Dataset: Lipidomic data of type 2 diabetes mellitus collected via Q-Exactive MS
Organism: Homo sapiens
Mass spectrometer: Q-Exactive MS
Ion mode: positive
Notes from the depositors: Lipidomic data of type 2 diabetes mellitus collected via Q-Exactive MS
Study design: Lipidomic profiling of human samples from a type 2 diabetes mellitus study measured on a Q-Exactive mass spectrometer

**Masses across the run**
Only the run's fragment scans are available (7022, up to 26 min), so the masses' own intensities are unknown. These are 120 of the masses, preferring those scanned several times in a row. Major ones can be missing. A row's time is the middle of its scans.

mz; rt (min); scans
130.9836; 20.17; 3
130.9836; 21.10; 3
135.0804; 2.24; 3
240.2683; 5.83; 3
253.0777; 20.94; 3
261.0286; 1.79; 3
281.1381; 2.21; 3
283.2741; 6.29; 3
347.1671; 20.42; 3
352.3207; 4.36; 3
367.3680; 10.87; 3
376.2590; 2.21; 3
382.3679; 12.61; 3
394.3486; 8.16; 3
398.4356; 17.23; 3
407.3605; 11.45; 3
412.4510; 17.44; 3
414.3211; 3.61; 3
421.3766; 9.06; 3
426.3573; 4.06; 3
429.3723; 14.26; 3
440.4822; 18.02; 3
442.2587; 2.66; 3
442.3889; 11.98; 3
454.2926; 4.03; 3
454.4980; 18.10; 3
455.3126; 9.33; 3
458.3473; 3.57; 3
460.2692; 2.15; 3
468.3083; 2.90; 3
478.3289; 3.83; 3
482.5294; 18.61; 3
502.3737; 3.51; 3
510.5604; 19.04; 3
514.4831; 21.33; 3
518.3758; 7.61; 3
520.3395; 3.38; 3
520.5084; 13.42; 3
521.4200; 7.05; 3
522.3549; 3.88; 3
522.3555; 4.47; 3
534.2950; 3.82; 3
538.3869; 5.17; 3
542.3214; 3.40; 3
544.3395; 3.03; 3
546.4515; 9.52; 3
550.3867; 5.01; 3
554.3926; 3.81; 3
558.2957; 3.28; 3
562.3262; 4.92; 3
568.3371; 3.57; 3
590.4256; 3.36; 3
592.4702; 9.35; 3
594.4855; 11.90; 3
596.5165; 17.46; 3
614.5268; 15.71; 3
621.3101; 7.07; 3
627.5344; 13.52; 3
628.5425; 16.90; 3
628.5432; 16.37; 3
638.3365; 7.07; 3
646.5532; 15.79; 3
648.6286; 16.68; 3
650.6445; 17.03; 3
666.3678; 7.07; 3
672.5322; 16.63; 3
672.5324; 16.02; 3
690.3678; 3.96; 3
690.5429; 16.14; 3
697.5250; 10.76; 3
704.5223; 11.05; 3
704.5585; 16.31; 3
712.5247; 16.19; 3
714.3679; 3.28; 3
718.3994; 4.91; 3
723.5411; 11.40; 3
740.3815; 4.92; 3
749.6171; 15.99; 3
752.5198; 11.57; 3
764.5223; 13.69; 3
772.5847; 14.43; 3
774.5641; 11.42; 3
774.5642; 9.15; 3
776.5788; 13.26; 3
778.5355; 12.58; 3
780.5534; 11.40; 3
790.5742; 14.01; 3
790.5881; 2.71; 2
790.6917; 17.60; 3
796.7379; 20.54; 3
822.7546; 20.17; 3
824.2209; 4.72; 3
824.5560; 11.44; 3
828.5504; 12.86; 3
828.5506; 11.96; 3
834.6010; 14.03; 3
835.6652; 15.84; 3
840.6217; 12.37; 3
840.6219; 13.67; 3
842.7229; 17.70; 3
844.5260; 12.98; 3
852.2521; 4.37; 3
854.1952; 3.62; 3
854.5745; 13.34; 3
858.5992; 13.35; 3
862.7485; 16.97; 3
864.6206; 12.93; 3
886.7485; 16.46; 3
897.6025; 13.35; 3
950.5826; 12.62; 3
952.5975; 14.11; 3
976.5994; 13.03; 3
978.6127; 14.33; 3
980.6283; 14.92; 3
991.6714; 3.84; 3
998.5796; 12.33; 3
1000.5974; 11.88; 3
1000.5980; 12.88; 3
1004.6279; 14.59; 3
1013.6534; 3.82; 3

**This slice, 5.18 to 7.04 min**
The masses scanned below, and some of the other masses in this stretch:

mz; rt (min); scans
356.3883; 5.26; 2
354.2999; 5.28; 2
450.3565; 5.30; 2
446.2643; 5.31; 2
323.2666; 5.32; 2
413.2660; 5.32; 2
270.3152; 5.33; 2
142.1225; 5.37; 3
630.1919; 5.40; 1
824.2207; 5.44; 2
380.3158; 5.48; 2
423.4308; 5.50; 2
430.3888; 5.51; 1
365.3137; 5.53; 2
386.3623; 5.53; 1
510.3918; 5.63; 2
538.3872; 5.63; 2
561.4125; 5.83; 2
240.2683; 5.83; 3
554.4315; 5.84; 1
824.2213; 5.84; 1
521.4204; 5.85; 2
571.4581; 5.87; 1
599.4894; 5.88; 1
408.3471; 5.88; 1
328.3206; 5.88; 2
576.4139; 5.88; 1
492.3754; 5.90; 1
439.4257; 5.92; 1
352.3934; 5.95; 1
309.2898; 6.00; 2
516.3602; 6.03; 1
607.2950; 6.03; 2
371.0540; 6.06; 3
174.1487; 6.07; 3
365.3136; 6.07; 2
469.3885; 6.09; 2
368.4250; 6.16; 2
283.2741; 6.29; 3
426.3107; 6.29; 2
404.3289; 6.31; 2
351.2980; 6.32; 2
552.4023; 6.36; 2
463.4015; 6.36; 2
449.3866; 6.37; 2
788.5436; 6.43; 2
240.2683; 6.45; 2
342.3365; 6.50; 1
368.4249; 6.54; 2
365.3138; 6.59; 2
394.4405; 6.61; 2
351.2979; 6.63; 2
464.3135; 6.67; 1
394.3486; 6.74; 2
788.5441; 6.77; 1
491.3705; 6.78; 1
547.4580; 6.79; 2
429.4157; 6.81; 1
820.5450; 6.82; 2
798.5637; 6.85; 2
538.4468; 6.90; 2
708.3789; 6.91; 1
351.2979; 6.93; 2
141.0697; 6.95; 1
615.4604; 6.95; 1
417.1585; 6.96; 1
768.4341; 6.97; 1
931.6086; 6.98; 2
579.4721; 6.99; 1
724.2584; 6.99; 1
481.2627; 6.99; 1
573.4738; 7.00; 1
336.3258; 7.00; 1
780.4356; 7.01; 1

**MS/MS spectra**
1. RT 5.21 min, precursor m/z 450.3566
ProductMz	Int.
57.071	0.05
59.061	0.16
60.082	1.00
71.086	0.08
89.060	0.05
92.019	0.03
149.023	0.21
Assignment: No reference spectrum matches. No confident formula. By mass alone: 149.023 C8H5O3+, 71.086 C5H11+.

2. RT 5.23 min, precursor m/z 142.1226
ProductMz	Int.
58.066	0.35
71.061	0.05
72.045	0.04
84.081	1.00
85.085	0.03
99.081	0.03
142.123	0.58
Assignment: Likely formula C8H15NO ([M+H]+, ion C8H16NO+).
Peaks:
  58.066: C3H8N+ loss of C5H8O
  84.081: C5H10N+ loss of C3H6O
  142.123: C8H16NO+ precursor

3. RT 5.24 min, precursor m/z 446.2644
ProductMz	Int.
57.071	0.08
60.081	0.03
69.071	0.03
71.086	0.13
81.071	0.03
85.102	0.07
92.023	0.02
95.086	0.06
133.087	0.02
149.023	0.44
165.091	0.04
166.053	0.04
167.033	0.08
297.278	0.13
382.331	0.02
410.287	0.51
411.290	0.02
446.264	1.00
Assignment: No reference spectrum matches. No confident formula. By mass alone: 95.086 C7H11+, 85.102 C6H13+, 81.071 C6H9+, 71.086 C5H11+, 69.071 C5H9+, 60.081 C3H10N+, 57.071 C4H9+.

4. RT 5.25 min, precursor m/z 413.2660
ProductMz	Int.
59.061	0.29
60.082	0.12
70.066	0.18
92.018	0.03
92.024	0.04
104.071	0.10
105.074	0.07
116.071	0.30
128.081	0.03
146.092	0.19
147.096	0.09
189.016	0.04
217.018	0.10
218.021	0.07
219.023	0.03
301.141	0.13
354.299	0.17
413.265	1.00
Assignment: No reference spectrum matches. No confident formula. By mass alone: 116.071 C5H10NO2+, 104.071 C4H10NO2+, 92.024 C4H2N3+, 70.066 C4H8N+.

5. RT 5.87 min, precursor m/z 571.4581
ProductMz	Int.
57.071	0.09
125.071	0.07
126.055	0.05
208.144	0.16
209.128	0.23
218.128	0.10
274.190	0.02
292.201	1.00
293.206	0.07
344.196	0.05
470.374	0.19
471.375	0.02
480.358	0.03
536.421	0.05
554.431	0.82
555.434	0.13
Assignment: Tentative composition C34H59N4O3+.

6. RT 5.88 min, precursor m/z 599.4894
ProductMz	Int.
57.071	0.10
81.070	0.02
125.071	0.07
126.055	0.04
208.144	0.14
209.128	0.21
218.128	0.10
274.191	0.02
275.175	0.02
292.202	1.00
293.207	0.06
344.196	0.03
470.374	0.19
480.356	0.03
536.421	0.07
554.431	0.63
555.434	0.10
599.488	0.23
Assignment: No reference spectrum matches. No confident formula. By mass alone: 125.071 C6H9N2O+, 57.071 C4H9+.

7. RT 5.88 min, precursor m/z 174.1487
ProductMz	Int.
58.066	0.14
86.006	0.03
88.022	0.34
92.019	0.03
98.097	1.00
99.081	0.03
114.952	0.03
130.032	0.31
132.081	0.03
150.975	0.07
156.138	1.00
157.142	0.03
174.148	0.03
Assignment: Composition C9H20NO2+; not identified further.
Peaks:
  58.066: C3H8N+
  98.097: C6H12N+ loss of C3H8O2
  156.138: C9H18NO+ loss of H2O
  174.148: C9H20NO2+ precursor

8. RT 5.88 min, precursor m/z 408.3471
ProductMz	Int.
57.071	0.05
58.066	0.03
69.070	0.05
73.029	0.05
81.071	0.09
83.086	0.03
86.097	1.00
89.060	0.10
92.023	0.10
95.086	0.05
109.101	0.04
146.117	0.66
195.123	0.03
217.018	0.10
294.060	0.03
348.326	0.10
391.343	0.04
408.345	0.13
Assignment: Likely formula C25H45NO3 ([M+H]+, ion C25H46NO3+). Class: Carboxylic acids and derivatives.
Peaks:
  57.071: C4H9+
  69.070: C5H9+
  73.029: C3H5O2+
  81.071: C6H9+
  86.097: C5H12N+
  95.086: C7H11+
  146.117: C7H16NO2+
  348.326: C23H42NO+ loss of C2H4O2
  408.345: C25H46NO3+ precursor

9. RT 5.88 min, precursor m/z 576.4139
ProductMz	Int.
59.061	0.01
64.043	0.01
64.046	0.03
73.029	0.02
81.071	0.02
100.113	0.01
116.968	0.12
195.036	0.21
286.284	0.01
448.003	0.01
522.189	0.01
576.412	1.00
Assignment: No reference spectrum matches. No confident formula. By mass alone: 100.113 C6H14N+, 81.071 C6H9+.

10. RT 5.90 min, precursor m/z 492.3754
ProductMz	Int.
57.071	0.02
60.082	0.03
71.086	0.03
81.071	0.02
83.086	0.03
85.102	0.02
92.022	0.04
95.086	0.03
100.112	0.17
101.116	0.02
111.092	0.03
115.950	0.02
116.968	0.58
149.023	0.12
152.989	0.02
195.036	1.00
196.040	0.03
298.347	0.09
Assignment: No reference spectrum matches. No confident formula. By mass alone: 149.023 C8H5O3+, 100.112 C6H14N+.

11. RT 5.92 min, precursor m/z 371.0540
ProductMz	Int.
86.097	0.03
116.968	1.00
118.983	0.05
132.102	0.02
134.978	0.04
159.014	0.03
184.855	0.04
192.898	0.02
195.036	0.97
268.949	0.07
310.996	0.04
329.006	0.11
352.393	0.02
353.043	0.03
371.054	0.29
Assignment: Reads as metal adduct ion.

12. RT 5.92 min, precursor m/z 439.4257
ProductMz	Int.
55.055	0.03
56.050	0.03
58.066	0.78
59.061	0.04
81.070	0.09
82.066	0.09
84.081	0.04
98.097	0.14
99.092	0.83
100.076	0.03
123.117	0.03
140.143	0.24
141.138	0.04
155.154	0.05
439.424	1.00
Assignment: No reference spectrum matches. No confident formula. By mass alone: 140.143 C9H18N+, 99.092 C5H11N2+, 98.097 C6H12N+, 82.066 C5H8N+, 81.070 C6H9+.

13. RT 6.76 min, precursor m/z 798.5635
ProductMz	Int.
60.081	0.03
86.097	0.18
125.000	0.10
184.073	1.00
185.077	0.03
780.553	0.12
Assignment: [M+H]+ of PC 36:4;O, C44H80NO9P.
Peaks:
  86.097: C5H12N+
  125.000: C2H6O4P+
  184.073: C5H15NO4P+

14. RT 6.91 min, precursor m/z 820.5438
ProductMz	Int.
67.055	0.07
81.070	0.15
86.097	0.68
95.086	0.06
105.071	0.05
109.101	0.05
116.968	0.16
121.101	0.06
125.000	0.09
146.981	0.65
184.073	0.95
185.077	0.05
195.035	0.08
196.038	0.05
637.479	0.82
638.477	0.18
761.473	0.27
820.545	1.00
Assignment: Elutes with scan 13, and the two masses fit one molecule, C44H80NO9P, as [M+H]+ there and [M+Na]+ here. The ion is then C44H80NNaO9P+.
Peaks:
  67.055: C5H7+
  81.070: C6H9+
  86.097: C5H12N+
  95.086: C7H11+
  105.071: C8H9+
  109.101: C8H13+
  121.101: C9H13+
  146.981: C2H5NaO4P+
  196.038: C5H11NO5P+
  761.473: C41H71NaO9P+ loss of C3H9N
  820.545: C44H80NNaO9P+ precursor

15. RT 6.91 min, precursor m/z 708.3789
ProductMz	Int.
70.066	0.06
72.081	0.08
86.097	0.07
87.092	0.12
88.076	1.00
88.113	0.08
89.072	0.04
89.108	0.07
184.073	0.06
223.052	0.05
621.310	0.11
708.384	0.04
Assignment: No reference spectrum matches. No confident formula. By mass alone: 89.108 C4H13N2+, 88.113 C5H14N+, 88.076 C4H10NO+, 87.092 C4H11N2+, 86.097 C5H12N+, 72.081 C4H10N+, 70.066 C4H8N+.

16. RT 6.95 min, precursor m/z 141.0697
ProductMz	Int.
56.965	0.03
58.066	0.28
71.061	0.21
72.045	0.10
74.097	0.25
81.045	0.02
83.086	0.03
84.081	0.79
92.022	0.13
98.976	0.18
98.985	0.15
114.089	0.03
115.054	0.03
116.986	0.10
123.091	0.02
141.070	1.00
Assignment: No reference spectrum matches. No confident formula.

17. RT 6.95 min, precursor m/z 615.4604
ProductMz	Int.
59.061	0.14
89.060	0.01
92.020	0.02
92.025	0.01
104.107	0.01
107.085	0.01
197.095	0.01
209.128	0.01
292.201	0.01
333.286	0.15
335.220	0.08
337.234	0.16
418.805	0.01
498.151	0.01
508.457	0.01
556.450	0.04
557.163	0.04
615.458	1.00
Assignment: Tentative composition C36H64NaO6+. This scan alone may not settle the call.

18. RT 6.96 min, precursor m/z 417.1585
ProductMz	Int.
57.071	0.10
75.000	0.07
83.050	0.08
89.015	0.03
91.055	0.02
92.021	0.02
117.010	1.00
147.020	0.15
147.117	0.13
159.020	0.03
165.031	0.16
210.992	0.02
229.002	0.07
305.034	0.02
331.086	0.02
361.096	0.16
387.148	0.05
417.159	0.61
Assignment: Tentatively CC(C)(C)c1ccc(OP2OCC3(COP(O)OC3)CO2)c(C(C)(C)C)c1 or a related isomer (C19H30O6P2, [M+H]+).
Structure candidates for C19H30O6P2 [M+H]+, most likely first:
  0.42 CC(C)(C)c1ccc(OP2OCC3(COP(O)OC3)CO2)c(C(C)(C)C)c1
  0.03 CCCCOP1OCC2(CO1)COP(Oc1ccc(C(C)(C)C)cc1)OC2 (in silico)
  0.55 not listed
Peaks:
  57.071: C4H9+
  83.050: C5H7O+
  147.020: C5H8O3P+
  147.117: C11H15+
  417.159: C19H31O6P2+ precursor

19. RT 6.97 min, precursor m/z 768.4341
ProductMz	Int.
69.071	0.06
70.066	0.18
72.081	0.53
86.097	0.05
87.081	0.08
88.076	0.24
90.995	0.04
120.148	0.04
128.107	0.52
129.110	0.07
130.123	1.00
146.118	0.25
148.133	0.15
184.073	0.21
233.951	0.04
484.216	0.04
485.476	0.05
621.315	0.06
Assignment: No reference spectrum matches. No confident formula. By mass alone: 148.133 C7H18NO2+, 146.118 C7H16NO2+, 130.123 C7H16NO+, 128.107 C7H14NO+, 88.076 C4H10NO+, 87.081 C5H11O+, 86.097 C5H12N+, 72.081 C4H10N+, 70.066 C4H8N+.

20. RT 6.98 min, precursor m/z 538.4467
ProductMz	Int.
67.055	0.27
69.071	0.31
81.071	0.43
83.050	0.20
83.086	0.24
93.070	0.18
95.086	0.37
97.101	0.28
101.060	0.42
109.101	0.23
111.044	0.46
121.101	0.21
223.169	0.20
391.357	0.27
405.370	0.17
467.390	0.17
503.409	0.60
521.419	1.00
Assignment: Tentative composition C32H60NO5+. This scan alone may not settle the call.
Peaks:
  67.055: C5H7+
  69.071: C5H9+
  81.071: C6H9+
  83.050: C5H7O+
  83.086: C6H11+
  93.070: C7H9+
  95.086: C7H11+
  97.101: C7H13+
  101.060: C5H9O2+
  109.101: C8H13+
  111.044: C6H7O2+
  121.101: C9H13+
  223.169: C14H23O2+
  391.357: C26H47O2+
  467.390: C32H51O2+

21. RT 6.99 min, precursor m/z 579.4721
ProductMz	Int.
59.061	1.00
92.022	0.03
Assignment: Tentative composition C34H63N2O5+. This ion alone may not settle the call.
Peaks:
  59.061: C2H7N2+

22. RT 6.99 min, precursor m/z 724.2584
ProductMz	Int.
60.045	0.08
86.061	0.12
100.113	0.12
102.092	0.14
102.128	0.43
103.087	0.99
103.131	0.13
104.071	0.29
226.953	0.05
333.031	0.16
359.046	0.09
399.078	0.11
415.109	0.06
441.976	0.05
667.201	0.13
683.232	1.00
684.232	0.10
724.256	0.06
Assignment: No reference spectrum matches. No confident formula. By mass alone: 104.071 C4H10NO2+, 103.087 C4H11N2O+, 102.128 C6H16N+, 102.092 C5H12NO+, 100.113 C6H14N+, 86.061 C4H8NO+, 60.045 C2H6NO+.

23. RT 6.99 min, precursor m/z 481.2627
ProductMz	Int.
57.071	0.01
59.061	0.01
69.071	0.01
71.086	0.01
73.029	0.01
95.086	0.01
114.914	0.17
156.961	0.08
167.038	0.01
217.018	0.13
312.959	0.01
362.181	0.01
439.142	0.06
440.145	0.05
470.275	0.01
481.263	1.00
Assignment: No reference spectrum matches. No confident formula. By mass alone: 95.086 C7H11+, 73.029 C3H5O2+, 71.086 C5H11+, 69.071 C5H9+, 59.061 C2H7N2+, 57.071 C4H9+.

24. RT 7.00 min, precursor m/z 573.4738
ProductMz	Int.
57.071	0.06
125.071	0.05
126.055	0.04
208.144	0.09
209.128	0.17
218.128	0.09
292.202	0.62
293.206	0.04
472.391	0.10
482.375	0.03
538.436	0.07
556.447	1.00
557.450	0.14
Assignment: Likely formula C34H57N3O3 ([M+NH4]+, ion C34H61N4O3+).

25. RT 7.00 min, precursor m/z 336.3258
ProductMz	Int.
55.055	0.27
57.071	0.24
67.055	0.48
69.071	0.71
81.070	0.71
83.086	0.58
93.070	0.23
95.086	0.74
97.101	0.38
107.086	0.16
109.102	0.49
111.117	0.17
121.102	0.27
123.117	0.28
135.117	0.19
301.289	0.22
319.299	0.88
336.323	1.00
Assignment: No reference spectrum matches. No confident formula. Mass differences fit NH3 to 319.299, H2O + NH3 to 301.289. By mass alone: 135.117 C10H15+, 121.102 C9H13+, 111.117 C8H15+, 109.102 C8H13+, 107.086 C8H11+, 97.101 C7H13+, 95.086 C7H11+, 93.070 C7H9+, 83.086 C6H11+, 81.070 C6H9+, 69.071 C5H9+.

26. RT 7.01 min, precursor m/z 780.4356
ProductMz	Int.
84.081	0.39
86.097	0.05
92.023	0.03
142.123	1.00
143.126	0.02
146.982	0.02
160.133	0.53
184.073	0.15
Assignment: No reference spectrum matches. No confident formula. By mass alone: 142.123 C8H16NO+, 84.081 C5H10N+.

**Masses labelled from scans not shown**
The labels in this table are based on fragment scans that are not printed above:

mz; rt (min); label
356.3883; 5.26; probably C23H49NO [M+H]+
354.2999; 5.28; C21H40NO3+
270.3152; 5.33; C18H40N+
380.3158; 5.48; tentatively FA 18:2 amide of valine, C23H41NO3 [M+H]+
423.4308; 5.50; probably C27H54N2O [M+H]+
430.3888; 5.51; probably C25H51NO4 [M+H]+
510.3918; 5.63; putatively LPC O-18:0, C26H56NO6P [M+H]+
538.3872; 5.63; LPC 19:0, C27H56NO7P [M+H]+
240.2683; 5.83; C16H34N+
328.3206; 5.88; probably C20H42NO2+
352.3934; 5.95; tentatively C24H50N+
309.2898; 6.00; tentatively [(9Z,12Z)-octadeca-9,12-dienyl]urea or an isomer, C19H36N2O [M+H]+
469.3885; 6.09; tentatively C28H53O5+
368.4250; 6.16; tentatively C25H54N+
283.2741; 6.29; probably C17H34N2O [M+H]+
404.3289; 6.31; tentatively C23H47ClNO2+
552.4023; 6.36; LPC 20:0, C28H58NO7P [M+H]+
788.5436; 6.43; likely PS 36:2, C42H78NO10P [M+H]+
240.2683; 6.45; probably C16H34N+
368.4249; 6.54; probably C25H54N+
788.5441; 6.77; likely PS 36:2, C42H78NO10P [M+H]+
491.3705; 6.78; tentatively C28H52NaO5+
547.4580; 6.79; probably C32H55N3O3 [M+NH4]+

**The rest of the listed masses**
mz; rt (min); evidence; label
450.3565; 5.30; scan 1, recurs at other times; not assigned (perhaps background, or a peak's tail)
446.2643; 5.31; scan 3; not assigned
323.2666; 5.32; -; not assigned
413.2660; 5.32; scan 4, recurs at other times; not assigned (perhaps background, or a peak's tail)
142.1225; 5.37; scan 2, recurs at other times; probably C8H15NO [M+H]+ (perhaps background, or a peak's tail)
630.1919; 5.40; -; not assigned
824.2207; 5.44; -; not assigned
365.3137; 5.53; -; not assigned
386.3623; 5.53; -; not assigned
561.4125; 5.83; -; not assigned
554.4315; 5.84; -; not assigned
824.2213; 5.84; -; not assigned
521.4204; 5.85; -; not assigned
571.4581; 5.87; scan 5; tentatively C34H59N4O3+
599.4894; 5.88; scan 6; not assigned
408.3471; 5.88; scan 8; probably C25H45NO3 [M+H]+
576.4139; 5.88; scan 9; not assigned
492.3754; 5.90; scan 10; not assigned
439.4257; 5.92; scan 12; not assigned
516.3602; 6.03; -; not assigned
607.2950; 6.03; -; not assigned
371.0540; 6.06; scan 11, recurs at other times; probably a metal adduct ion (perhaps background, or a peak's tail)
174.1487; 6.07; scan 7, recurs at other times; C9H20NO2+ (perhaps background, or a peak's tail)
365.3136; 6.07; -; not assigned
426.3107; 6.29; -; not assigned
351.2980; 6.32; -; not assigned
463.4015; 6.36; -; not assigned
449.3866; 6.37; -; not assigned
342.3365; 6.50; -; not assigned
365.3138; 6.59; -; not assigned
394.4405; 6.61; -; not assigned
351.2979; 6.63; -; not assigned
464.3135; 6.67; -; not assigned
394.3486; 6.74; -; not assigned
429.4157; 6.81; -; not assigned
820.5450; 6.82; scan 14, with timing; probably [M+Na]+ of the molecule that gives 798.5637 (PC 36:4;O)
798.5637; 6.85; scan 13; PC 36:4;O, C44H80NO9P [M+H]+
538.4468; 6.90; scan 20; tentatively C32H60NO5+
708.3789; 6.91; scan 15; not assigned
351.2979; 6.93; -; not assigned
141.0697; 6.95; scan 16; not assigned
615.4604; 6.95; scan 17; tentatively C36H64NaO6+
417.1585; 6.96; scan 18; tentatively CC(C)(C)c1ccc(OP2OCC3(COP(O)OC3)CO2)c(C(C)(C)C)c1 or an isomer, C19H30O6P2 [M+H]+, usually a lab contaminant
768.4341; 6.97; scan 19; not assigned
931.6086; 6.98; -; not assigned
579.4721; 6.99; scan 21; tentatively C34H63N2O5+
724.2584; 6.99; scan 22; not assigned
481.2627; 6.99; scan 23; not assigned
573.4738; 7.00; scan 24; probably C34H57N3O3 [M+NH4]+
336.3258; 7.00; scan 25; not assigned
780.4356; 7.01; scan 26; not assigned

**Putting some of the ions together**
- At 6.85 min, 2 masses probably come from one molecule, PC 36:4;O (C44H80NO9P): 798.5637 [M+H]+ and 820.5450 [M+Na]+.